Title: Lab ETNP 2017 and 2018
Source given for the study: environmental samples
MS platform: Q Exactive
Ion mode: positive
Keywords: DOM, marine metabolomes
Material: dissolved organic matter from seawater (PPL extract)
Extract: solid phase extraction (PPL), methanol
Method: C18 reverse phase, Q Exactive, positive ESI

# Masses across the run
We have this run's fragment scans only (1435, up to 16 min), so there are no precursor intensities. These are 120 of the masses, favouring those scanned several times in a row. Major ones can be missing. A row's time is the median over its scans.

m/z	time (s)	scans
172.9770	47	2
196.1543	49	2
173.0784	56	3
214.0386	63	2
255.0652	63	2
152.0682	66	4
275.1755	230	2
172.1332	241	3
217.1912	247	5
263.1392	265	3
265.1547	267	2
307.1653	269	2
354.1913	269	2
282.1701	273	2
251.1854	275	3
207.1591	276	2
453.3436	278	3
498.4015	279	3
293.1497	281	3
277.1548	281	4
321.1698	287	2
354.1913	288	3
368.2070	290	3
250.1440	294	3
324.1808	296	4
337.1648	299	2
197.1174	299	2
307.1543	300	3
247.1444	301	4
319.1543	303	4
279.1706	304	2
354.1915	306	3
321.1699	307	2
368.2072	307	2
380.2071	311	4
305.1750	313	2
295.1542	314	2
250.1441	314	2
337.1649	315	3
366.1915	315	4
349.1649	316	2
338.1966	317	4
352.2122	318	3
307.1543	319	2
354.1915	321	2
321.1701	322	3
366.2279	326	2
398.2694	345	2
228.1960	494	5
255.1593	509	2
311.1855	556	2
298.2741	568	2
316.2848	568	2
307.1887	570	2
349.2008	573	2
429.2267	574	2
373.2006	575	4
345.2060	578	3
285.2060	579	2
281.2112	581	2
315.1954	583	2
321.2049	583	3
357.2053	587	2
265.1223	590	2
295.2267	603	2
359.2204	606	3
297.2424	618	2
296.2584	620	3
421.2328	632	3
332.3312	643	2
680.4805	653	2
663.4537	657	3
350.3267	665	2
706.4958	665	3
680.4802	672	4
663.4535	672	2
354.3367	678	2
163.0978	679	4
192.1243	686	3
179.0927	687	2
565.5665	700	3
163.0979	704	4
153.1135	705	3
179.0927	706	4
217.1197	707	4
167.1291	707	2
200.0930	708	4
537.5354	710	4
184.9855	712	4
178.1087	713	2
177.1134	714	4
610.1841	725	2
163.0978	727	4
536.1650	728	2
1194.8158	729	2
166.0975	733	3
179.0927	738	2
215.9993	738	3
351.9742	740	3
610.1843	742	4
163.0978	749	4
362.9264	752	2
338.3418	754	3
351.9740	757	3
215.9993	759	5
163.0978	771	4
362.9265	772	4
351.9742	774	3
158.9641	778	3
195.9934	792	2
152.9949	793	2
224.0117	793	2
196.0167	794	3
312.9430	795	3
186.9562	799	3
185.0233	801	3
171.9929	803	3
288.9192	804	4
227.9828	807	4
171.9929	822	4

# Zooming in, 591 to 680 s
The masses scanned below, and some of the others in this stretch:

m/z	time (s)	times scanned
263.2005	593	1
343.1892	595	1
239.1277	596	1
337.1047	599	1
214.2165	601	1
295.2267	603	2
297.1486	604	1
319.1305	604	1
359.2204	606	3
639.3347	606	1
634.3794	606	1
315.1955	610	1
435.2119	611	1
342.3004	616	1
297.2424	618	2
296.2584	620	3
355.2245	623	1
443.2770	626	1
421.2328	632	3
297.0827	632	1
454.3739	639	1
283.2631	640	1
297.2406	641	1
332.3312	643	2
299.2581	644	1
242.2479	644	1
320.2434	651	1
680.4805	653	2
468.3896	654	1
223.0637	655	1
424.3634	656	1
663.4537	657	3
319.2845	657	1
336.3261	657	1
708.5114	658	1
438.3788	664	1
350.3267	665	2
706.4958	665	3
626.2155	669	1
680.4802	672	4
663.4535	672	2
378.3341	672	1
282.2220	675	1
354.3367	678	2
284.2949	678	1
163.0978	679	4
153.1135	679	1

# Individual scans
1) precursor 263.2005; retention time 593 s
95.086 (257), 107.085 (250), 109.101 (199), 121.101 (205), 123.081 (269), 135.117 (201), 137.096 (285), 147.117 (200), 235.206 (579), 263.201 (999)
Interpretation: Composition C17H27O2+; not identified further.

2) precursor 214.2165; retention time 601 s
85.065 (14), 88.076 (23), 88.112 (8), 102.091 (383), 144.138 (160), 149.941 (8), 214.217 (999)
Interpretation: Fragments: 144.138 C8H18NO+, 102.091 C5H12NO+. Ion C13H28NO+, likely [M+H]+ of C13H27NO; structure open. Likely class: Fatty Acyls.
Ranked candidates for C13H27NO [M+H]+:
- N-octylpentanamide, CCCCCCCCNC(=O)CCCC, p=0.06
- 3-methyl-N-octylbutanamide, CCCCCCCCNC(=O)CC(C)C, p=0.05
- other, p=0.89

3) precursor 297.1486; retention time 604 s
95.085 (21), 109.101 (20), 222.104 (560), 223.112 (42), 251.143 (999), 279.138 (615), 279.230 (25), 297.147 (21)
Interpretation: Ion C19H21O3+, likely [M+H]+ of C19H20O3; structure open.
Ranked candidates for C19H20O3 [M+H]+:
- Cryptotanshinone, CC1COC2=C1C(=O)C(=O)c1c2ccc2c1CCCC2(C)C, p=0.23
- other, p=0.77

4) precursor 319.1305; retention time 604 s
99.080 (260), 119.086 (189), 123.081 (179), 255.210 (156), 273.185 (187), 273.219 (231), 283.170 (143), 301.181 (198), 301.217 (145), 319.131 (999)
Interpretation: Appears at about the same time as scan 3, and the two masses fit one molecule, C19H20O3, as [M+H]+ there and [M+Na]+ here. The ion is then C19H20NaO3+.

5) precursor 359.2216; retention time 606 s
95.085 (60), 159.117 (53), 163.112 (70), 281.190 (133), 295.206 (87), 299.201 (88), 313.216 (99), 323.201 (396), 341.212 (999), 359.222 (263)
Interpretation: Fragments: 341.212 C22H29O3+, 323.201 C22H27O2+, 281.190 C20H25O+. Ion C22H31O4+, likely [M+H]+ of C22H30O4; structure open.

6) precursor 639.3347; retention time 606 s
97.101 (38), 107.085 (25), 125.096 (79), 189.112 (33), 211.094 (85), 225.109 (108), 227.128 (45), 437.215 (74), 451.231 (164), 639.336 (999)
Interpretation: Ion C31H52NaO12+, likely [M+Na]+ of C31H52O12; structure open. Likely class: Glycerolipids.

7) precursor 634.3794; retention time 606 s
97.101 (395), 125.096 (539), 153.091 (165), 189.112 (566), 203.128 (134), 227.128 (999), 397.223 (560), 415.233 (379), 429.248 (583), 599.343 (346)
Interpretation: Elutes with scan 6, and the two masses fit one molecule, C31H52O12, as [M+Na]+ there and [M+NH4]+ here. So this ion is probably C31H56NO12+.

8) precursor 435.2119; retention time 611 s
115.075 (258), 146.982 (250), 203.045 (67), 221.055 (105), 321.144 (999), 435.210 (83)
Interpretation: Fragment formulas: 321.144 C12H27NaO6P+, 221.055 C6H15NaO5P+, 146.982 C2H5NaO4P+, 115.075 C6H11O2+. Ion C18H37NaO8P+, likely [M+Na]+ of C18H37O8P; structure open. Likely class: Organic phosphoric acids and derivatives.
Ranked candidates for C18H37O8P [M+Na]+:
- bis(2-butoxyethyl) 2-(4-oxobutoxy)ethyl phosphate, CCCCOCCOP(=O)(OCCOCCCC)OCCOCCCC=O, p=0.11
- CCCCOCCOP(=O)(OCCOCCCC)OCCOC(=O)CCC (in silico), p=0.08
- CCCCOCCOP(=O)(OCCOCCCC)OCCOC(=O)C(C)C (in silico), p=0.03
- other, p=0.78

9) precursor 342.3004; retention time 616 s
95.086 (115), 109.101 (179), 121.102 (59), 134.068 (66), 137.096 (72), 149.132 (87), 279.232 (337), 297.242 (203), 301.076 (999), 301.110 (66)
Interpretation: Losses from the precursor: C2H7N to 297.242. Fragment formulas: 297.242 C18H33O3+, 279.232 C18H31O2+, 109.101 C8H13+, 95.086 C7H11+. Ion formula probably C20H40NO3+.

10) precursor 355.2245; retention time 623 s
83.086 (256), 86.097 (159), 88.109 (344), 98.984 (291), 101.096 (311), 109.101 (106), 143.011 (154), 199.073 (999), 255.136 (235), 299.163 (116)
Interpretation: Losses from the precursor: C4H8 to 299.163. Fragments with one fitting formula: 109.101 C8H13+, 101.096 C6H13O+, 86.097 C5H12N+, 83.086 C6H11+. Possible markers: 86.097 (leucine or isoleucine immonium).

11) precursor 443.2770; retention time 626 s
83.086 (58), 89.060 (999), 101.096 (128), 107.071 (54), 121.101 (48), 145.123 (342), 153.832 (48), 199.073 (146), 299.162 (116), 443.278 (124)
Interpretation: Ion C20H44O8P+, likely [M+H]+ of C20H43O8P; structure open. Likely class: Organic phosphoric acids and derivatives.
Ranked candidates for C20H43O8P [M+H]+:
- CCCCOCCOCCOP(=O)(OCCOCCCC)OCCOCCCC (in silico), p=0.09
- CCCCOCCOCCOP(=O)(OCCCC)OCCOCCOCCCC (in silico), p=0.08
- other, p=0.83

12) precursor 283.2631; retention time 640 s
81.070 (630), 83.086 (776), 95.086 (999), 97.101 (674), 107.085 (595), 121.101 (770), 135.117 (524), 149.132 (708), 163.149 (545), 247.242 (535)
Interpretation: Fragment formulas: 149.132 C11H17+, 121.101 C9H13+, 95.086 C7H11+, 83.086 C6H11+. Composition C18H35O2+; not identified further.

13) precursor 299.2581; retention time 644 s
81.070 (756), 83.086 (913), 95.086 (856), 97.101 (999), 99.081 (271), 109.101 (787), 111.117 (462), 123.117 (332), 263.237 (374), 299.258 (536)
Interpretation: Composition C18H35O3+; not identified further.

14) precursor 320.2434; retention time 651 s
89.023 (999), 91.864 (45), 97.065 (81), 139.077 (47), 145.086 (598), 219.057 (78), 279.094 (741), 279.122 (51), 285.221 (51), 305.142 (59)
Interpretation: Ion formula probably C16H34NO5+. This ion alone may not settle the call.

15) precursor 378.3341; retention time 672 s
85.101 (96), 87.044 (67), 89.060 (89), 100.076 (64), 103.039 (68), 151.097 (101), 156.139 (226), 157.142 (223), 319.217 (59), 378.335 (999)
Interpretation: Composition C22H45NNaO2+; not identified further. This ion alone may not settle the call.

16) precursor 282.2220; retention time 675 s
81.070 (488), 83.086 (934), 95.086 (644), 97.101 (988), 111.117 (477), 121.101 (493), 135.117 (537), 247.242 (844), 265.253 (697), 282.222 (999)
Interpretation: Fragments with one fitting formula: 135.117 C10H15+, 121.101 C9H13+, 97.101 C7H13+, 95.086 C7H11+, 83.086 C6H11+.

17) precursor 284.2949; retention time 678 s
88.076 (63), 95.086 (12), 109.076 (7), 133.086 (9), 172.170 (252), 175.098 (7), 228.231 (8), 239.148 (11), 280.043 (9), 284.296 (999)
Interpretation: Ion C18H38NO+, likely [M+H]+ of C18H37NO; structure open. Likely class: Fatty Acyls.

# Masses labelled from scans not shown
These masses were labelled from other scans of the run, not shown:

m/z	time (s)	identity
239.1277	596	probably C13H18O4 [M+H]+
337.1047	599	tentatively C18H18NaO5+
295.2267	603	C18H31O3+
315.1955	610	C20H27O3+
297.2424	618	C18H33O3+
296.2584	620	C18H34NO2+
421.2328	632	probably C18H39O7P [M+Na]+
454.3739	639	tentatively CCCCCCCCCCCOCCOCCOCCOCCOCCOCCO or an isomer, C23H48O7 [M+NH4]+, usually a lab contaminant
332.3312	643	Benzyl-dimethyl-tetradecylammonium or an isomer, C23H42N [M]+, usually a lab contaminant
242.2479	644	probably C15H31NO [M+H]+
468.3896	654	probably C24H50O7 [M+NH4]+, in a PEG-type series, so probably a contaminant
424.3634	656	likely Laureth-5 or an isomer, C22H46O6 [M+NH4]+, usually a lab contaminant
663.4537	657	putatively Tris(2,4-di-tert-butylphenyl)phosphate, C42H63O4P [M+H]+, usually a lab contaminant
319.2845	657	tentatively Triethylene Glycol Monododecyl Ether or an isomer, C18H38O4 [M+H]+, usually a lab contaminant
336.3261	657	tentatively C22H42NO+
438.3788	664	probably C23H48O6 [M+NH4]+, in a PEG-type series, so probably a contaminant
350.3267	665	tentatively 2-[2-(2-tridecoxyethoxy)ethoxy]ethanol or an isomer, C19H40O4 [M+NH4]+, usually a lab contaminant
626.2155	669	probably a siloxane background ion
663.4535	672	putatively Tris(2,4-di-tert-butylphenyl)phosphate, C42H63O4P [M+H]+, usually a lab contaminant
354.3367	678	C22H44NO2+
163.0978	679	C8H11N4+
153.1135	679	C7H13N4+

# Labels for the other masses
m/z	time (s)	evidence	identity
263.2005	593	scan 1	C17H27O2+
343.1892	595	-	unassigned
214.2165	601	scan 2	probably C13H27NO [M+H]+
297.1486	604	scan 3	probably C19H20O3 [M+H]+
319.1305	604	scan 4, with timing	probably [M+Na]+ of the molecule that gives 297.1486 (C19H20O3)
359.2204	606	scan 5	probably C22H30O4 [M+H]+
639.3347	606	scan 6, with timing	probably [M+Na]+ of the molecule that gives 634.3794 (C31H52O12)
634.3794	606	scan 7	probably C31H52O12 [M+NH4]+
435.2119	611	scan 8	probably C18H37O8P [M+Na]+
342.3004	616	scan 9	tentatively C20H40NO3+
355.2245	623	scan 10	unassigned
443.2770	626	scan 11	probably C20H43O8P [M+H]+
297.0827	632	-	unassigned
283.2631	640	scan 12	C18H35O2+
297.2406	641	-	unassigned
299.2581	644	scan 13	C18H35O3+
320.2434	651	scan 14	tentatively C16H34NO5+
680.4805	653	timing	probably [M+NH4]+ of the molecule that gives 663.4537 (putatively Tris(2,4-di-tert-butylphenyl)phosphate), usually a lab contaminant
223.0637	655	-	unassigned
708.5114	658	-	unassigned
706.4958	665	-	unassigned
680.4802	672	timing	probably [M+NH4]+ of the molecule that gives 663.4535 (putatively Tris(2,4-di-tert-butylphenyl)phosphate), usually a lab contaminant
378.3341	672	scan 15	probably C22H45NNaO2+
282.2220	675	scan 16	unassigned
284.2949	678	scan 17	probably C18H37NO [M+H]+

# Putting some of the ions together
- At 604 s, 2 masses probably come from one molecule, C19H20O3: 297.1486 [M+H]+ and 319.1305 [M+Na]+.
- At 606 s, 2 masses probably come from one molecule, C31H52O12: 634.3794 [M+NH4]+ and 639.3347 [M+Na]+.
- At 657 s, 2 masses probably come from one molecule, putatively Tris(2,4-di-tert-butylphenyl)phosphate (C42H63O4P), usually a lab contaminant: 663.4537 [M+H]+ and 680.4805 [M+NH4]+.
- At 672 s, 2 masses probably come from one molecule, putatively Tris(2,4-di-tert-butylphenyl)phosphate (C42H63O4P), usually a lab contaminant: 663.4535 [M+H]+ and 680.4802 [M+NH4]+.